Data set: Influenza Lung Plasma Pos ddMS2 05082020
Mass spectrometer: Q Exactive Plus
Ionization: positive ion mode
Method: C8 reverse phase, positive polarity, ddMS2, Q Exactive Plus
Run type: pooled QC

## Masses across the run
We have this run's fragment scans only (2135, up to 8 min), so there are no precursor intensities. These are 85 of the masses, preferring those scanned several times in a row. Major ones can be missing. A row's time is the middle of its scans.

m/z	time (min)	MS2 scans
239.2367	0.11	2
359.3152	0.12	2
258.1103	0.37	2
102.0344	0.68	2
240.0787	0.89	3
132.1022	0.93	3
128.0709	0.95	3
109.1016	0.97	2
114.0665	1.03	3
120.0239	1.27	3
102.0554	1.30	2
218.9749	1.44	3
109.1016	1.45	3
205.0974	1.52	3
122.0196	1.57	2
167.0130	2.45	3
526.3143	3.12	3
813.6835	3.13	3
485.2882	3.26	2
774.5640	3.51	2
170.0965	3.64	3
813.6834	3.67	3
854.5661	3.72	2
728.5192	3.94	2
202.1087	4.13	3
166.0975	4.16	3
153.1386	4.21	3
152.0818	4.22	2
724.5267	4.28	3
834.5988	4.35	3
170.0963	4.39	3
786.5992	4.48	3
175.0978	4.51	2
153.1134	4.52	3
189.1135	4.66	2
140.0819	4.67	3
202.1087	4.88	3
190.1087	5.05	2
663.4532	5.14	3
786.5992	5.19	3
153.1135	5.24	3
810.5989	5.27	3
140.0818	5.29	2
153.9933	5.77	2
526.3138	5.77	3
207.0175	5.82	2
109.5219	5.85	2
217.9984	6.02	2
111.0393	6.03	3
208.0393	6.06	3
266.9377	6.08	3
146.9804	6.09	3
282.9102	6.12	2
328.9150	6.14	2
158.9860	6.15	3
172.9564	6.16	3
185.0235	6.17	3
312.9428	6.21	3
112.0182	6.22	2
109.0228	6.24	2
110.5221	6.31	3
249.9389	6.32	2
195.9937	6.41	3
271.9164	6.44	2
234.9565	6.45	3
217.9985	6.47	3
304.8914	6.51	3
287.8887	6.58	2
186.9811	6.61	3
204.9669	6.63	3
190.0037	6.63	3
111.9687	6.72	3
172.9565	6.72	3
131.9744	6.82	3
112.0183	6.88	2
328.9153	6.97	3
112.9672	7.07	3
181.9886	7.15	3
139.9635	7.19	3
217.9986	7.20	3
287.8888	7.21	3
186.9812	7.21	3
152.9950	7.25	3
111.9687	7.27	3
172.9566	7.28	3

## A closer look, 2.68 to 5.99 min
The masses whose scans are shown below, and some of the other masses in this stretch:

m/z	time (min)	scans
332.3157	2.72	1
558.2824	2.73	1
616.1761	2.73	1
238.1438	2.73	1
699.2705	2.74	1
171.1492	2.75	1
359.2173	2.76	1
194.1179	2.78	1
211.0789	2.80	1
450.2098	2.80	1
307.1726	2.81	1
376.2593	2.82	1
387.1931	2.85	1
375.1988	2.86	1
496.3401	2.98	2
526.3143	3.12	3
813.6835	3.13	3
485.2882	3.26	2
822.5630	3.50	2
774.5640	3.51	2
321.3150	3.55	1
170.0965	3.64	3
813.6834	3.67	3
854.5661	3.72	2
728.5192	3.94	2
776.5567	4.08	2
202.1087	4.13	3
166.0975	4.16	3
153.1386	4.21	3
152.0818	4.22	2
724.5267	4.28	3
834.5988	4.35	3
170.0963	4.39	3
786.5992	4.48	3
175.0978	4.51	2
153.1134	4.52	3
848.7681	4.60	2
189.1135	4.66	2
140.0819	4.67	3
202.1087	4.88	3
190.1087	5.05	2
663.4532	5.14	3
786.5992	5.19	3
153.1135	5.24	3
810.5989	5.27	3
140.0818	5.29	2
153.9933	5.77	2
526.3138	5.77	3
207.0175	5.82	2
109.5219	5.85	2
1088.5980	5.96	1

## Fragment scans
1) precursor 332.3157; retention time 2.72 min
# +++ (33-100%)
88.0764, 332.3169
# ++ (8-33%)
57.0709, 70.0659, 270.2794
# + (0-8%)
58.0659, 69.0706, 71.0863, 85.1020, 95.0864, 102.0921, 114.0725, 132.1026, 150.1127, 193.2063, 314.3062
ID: Likely formula C19H41NO3 ([M+H]+, ion C19H42NO3+).
Peak assignments: 332.3169 C19H42NO3+ precursor; 314.3062 C19H40NO2+; 150.1127 C6H16NO3+; 132.1026 C6H14NO2+; 102.0921 C5H12NO+; 88.0764 C4H10NO+; 85.1020 C6H13+; 71.0863 C5H11+; 70.0659 C4H8N+; 57.0709 C4H9+
Ranked candidates for C19H41NO3 [M+H]+: CCCCCCCCCCCCCN(CCO)CCOCCO (in silico), p=0.20; not listed, p=0.80

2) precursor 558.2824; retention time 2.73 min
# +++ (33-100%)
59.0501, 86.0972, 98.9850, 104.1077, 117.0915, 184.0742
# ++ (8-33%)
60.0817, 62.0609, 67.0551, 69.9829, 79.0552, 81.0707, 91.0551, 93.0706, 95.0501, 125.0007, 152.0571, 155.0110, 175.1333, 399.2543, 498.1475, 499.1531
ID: Tentative formulas, best first: C27H45NO9P+, score 0.68. If right, neutral C27H44NO9P, [M+H]+. Assuming C27H45NO9P+: assigned ions: 184.0742 C5H15NO4P+, 175.1333 C9H19O3+, 155.0110 C3H8O5P+, 152.0571 C4H10NO5+, 125.0007 C2H6O4P+, 117.0915 C6H13O2+, 104.1077 C5H14NO+, 98.9850 H4O4P+, 95.0501 C6H7O+, 93.0706 C7H9+, 91.0551 C7H7+, 86.0972 C5H12N+, 81.0707 C6H9+, 79.0552 C6H7+, 67.0551 C5H7+, 62.0609 C2H8NO+, 60.0817 C3H10N+, 59.0501 C3H7O+. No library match.

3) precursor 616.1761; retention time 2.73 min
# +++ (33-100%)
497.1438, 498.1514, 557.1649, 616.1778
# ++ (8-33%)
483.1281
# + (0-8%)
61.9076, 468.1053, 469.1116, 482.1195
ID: Tentative formulas, best first: C40H26NO6+, score 0.09. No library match.

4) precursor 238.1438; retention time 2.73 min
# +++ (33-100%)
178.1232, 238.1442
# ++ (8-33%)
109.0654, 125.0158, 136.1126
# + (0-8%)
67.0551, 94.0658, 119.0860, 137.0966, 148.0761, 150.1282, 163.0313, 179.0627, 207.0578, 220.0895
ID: Likely formula C13H19NO3 ([M+H]+, ion C13H20NO3+).
Peak assignments: 238.1442 C13H20NO3+ precursor; 178.1232 C11H16NO+; 137.0966 C9H13O+; 136.1126 C9H14N+; 109.0654 C7H9O+

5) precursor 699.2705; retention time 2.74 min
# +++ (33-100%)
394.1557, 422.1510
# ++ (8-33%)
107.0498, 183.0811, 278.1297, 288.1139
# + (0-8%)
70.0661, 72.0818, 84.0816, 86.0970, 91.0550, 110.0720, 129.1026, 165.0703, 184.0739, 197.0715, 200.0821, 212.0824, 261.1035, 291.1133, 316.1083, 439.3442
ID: Fragments with one fitting formula: 107.0498 C7H7O+, 91.0550 C7H7+, 84.0816 C5H10N+, 70.0661 C4H8N+. Formula: undetermined. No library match.

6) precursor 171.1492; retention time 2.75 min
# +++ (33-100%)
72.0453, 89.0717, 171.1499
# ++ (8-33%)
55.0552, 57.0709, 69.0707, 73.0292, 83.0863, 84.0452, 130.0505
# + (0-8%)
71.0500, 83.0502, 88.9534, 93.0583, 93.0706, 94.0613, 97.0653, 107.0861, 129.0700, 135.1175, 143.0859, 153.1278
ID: Tentatively 3-Cyclohexyl-1,1-dimethylurea, CN(C)C(=O)NC1CCCCC1 (C9H18N2O, [M+H]+).
Peak assignments: 171.1499 C9H19N2O+ precursor; 107.0861 C8H11+; 97.0653 C6H9O+; 93.0706 C7H9+; 89.0717 C3H9N2O+; 84.0452 C4H6NO+; 83.0863 C6H11+; 72.0453 C3H6NO+; 71.0500 C4H7O+; 69.0707 C5H9+; 57.0709 C4H9+; 55.0552 C4H7+
Ranked candidates for C9H18N2O [M+H]+: 3-Cyclohexyl-1,1-dimethylurea, CN(C)C(=O)NC1CCCCC1, p=0.53; not listed, p=0.47

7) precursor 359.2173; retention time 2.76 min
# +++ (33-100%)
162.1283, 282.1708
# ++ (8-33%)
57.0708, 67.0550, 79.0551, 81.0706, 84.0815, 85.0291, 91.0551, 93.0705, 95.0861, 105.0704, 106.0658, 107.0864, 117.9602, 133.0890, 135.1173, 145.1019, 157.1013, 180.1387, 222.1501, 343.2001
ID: Likely formula C17H27NO6 ([M+NH4]+, ion C17H31N2O6+).
Peak assignments: 343.2001 C17H29NO6+•; 282.1708 C15H24NO4+; 222.1501 C13H20NO2+; 180.1387 C11H18NO+; 162.1283 C11H16N+; 157.1013 C12H13+; 145.1019 C11H13+; 135.1173 C10H15+; 133.0890 C9H11N+•; 107.0864 C8H11+; 106.0658 C7H8N+; 105.0704 C8H9+; 95.0861 C7H11+; 93.0705 C7H9+; 91.0551 C7H7+; 85.0291 C4H5O2+; 84.0815 C5H10N+; 81.0706 C6H9+; 79.0551 C6H7+; 67.0550 C5H7+; 57.0708 C4H9+

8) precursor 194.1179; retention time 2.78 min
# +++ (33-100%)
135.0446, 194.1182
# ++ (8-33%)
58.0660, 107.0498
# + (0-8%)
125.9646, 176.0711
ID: Likely formula C11H16NO2 ([M]+, ion C11H16NO2+).
Peak assignments: 194.1182 C11H16NO2+ precursor; 135.0446 C8H7O2+; 107.0498 C7H7O+; 58.0660 C3H8N+
Ranked candidates for C11H16NO2 [M]+: (4-carboxyphenyl)methyl-trimethylazanium, C[N+](C)(C)Cc1ccc(C(=O)O)cc1, p=0.57; (3-carboxyphenyl)methyl-trimethylazanium, C[N+](C)(C)Cc1cccc(C(=O)O)c1, p=0.06; not listed, p=0.37

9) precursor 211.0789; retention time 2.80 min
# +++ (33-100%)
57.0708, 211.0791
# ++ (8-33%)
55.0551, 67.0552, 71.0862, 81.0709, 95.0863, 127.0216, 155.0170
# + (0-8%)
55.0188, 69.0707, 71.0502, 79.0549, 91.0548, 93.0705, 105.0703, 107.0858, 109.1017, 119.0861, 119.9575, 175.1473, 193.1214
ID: Tentative composition C11H15O2S+.
Peak assignments: 211.0791 C11H15O2S+ precursor; 155.0170 C7H7O2S+; 127.0216 C6H7OS+; 119.0861 C9H11+; 109.1017 C8H13+; 107.0858 C8H11+; 105.0703 C8H9+; 95.0863 C7H11+; 93.0705 C7H9+; 91.0548 C7H7+; 81.0709 C6H9+; 79.0549 C6H7+; 71.0862 C5H11+; 71.0502 C4H7O+; 69.0707 C5H9+; 67.0552 C5H7+; 57.0708 C4H9+; 55.0551 C4H7+; 55.0188 C3H3O+

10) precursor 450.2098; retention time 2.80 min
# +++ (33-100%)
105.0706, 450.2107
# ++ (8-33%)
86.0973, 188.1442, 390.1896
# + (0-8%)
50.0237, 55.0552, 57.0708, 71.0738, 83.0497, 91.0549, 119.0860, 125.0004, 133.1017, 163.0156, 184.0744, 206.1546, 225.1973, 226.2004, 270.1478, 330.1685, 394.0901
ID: Neutral losses: C2H4O2 to 390.1896. Fragments with one fitting formula: 133.1017 C10H13+, 119.0860 C9H11+, 105.0706 C8H9+, 91.0549 C7H7+, 86.0973 C5H12N+, 83.0497 C5H7O+, 57.0708 C4H9+, 55.0552 C4H7+. Tentative formulas, best first: C21H33NNaO8+, score 0.15. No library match.

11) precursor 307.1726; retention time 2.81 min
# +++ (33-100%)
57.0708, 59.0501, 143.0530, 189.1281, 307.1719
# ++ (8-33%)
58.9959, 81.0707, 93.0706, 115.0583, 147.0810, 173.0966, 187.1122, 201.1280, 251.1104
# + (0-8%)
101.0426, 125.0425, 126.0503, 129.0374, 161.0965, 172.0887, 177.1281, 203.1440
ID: Neutral losses: C4H8 to 251.1104. Tentative formulas, best first: C18H27O2S+, score 0.88. Assuming C18H27O2S+: assigned product ions: 251.1104 C14H19O2S+, 203.1440 C14H19O+, 201.1280 C14H17O+, 189.1281 C13H17O+, 187.1122 C13H15O+, 177.1281 C12H17O+, 173.0966 C12H13O+, 161.0965 C11H13O+, 147.0810 C10H11O+, 143.0530 C7H11OS+, 129.0374 C6H9OS+, 125.0425 C7H9S+, 115.0583 C6H11S+, 101.0426 C5H9S+, 93.0706 C7H9+, 81.0707 C6H9+, 59.0501 C3H7O+, 58.9959 C2H3S+, 57.0708 C4H9+. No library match.

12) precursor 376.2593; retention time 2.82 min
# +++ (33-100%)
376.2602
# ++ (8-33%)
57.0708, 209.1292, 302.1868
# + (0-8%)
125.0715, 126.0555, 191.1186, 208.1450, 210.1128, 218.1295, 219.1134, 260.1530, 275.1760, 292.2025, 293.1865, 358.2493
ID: Likely CC(C)(C)C(=O)Nc1cc(NC(=O)C(C)(C)C)cc(NC(=O)C(C)(C)C)c1 (C21H33N3O3, [M+H]+).
Peak assignments: 376.2602 C21H34N3O3+ precursor; 302.1868 C17H24N3O2+; 293.1865 C16H25N2O3+; 292.2025 C16H26N3O2+ from *Nc1cc(NC(=O)C(C)(C)C)cc(NC(=O)C(C)(C)C)c1; 275.1760 C16H23N2O2+ from *c1cc(NC(=O)C(C)(C)C)cc(NC(=O)C(C)(C)C)c1; 219.1134 C12H15N2O2+; 218.1295 C12H16N3O+; 209.1292 C11H17N2O2+; 208.1450 C11H18N3O+; 126.0555 C6H8NO2+; 125.0715 C6H9N2O+; 57.0708 C4H9+ from *C(C)(C)C
Ranked candidates for C21H33N3O3 [M+H]+: CC(C)(C)C(=O)Nc1cc(NC(=O)C(C)(C)C)cc(NC(=O)C(C)(C)C)c1, p=0.75; not listed, p=0.25

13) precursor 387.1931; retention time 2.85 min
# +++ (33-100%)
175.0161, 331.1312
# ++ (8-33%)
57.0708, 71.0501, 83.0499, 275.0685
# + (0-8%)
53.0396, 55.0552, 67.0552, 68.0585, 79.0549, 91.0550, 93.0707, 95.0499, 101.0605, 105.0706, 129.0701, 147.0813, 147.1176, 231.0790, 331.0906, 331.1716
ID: Tentative composition C21H27N2O5+.
Peak assignments: 331.1312 C17H19N2O5+; 275.0685 C13H11N2O5+; 147.1176 C11H15+; 101.0605 C5H9O2+; 95.0499 C6H7O+; 91.0550 C7H7+; 83.0499 C5H7O+; 71.0501 C4H7O+; 67.0552 C5H7+; 57.0708 C4H9+; 55.0552 C4H7+

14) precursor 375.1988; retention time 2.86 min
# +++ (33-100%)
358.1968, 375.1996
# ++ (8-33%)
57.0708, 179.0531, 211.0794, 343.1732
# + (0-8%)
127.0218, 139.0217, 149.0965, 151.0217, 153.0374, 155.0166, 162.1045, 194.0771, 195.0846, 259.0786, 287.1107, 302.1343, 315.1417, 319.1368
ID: Probably not a sample metabolite as such: iron adduct ion, FeC18H38NOCl+.

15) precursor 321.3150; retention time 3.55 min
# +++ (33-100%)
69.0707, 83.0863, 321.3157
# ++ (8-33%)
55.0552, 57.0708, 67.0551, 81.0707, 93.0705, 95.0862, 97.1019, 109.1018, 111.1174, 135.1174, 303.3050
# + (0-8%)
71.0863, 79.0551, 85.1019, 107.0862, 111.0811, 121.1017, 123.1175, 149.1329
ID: Likely formula C22H42O2 ([M+H-H2O]+, ion C22H41O+).
Peak assignments: 321.3157 C22H41O+ precursor; 149.1329 C11H17+; 135.1174 C10H15+; 123.1175 C9H15+; 121.1017 C9H13+; 111.1174 C8H15+; 111.0811 C7H11O+; 109.1018 C8H13+; 107.0862 C8H11+; 97.1019 C7H13+; 95.0862 C7H11+; 93.0705 C7H9+; 85.1019 C6H13+; 83.0863 C6H11+; 81.0707 C6H9+; 79.0551 C6H7+; 71.0863 C5H11+; 69.0707 C5H9+; 67.0551 C5H7+; 57.0708 C4H9+; 55.0552 C4H7+

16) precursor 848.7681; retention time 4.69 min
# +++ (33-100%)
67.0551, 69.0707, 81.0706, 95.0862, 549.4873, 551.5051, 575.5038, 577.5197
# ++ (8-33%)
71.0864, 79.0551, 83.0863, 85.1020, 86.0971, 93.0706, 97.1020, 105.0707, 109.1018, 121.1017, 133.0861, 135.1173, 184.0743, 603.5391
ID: Ion formula C53H102NO6+; adduct and structure open. Class: Glycerolipids.
Peak assignments: 603.5391 C39H71O4+; 551.5051 C35H67O4+; 135.1173 C10H15+; 121.1017 C9H13+; 109.1018 C8H13+; 105.0707 C8H9+; 97.1020 C7H13+; 95.0862 C7H11+; 93.0706 C7H9+; 85.1020 C6H13+; 83.0863 C6H11+; 81.0706 C6H9+; 79.0551 C6H7+; 71.0864 C5H11+; 69.0707 C5H9+; 67.0551 C5H7+

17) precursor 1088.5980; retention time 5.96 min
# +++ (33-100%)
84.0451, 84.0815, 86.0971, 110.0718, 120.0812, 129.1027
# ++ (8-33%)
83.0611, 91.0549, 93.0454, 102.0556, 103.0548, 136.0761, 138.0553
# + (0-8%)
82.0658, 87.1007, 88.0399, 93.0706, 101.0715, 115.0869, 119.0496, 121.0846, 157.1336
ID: Fragments with one fitting formula: 129.1027 C6H13N2O+, 120.0812 C8H10N+, 115.0869 C5H11N2O+, 110.0718 C5H8N3+, 103.0548 C8H7+, 102.0556 C4H8NO2+, 101.0715 C4H9N2O+, 93.0454 C5H5N2+, 91.0549 C7H7+, 86.0971 C5H12N+, 84.0815 C5H10N+, 84.0451 C4H6NO+, 83.0611 C4H7N2+, 82.0658 C5H8N+. Formula: undetermined. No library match.

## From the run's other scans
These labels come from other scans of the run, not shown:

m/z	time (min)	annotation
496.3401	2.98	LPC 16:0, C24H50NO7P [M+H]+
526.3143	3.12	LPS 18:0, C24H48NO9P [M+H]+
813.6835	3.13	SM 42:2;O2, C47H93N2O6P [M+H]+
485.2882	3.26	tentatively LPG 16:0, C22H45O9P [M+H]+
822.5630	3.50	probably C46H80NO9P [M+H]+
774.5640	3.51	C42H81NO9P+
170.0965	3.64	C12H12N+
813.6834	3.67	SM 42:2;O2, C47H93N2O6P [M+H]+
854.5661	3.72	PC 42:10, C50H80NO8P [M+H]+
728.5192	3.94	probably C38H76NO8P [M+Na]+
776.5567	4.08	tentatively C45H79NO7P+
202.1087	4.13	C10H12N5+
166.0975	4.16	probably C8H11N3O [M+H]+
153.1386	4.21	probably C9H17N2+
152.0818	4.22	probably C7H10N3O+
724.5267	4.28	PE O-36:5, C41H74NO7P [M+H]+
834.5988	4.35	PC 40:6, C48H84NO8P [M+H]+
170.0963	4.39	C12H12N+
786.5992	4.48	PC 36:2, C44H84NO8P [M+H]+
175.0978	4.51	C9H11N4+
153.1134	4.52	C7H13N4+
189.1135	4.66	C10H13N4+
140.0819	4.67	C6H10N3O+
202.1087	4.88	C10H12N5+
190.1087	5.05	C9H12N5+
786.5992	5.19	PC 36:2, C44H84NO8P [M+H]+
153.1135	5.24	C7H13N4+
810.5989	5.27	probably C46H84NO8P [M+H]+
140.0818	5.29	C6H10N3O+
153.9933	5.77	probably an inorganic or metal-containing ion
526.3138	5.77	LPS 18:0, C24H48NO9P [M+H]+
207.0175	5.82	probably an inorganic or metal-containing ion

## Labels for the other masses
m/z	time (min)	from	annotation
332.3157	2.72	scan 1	probably C19H41NO3 [M+H]+
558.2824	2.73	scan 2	unknown
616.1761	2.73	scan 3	unknown
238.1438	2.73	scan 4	probably C13H19NO3 [M+H]+
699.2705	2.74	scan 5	unknown
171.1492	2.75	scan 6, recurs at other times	tentatively 3-Cyclohexyl-1,1-dimethylurea, C9H18N2O [M+H]+ (perhaps background, or a peak's tail)
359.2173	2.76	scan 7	probably C17H27NO6 [M+NH4]+
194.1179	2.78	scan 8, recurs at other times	probably C11H16NO2 [M]+ (perhaps background, or a peak's tail)
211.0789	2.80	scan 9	tentatively C11H15O2S+
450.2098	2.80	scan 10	unknown
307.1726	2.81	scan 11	unknown
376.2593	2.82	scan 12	likely CC(C)(C)C(=O)Nc1cc(NC(=O)C(C)(C)C)cc(NC(=O)C(C)(C)C)c1, C21H33N3O3 [M+H]+, usually a lab contaminant
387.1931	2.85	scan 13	tentatively C21H27N2O5+
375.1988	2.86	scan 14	probably an iron adduct ion
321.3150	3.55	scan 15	probably C22H42O2 [M+H-H2O]+
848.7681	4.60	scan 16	C53H102NO6+
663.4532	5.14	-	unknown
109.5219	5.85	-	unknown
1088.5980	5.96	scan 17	unknown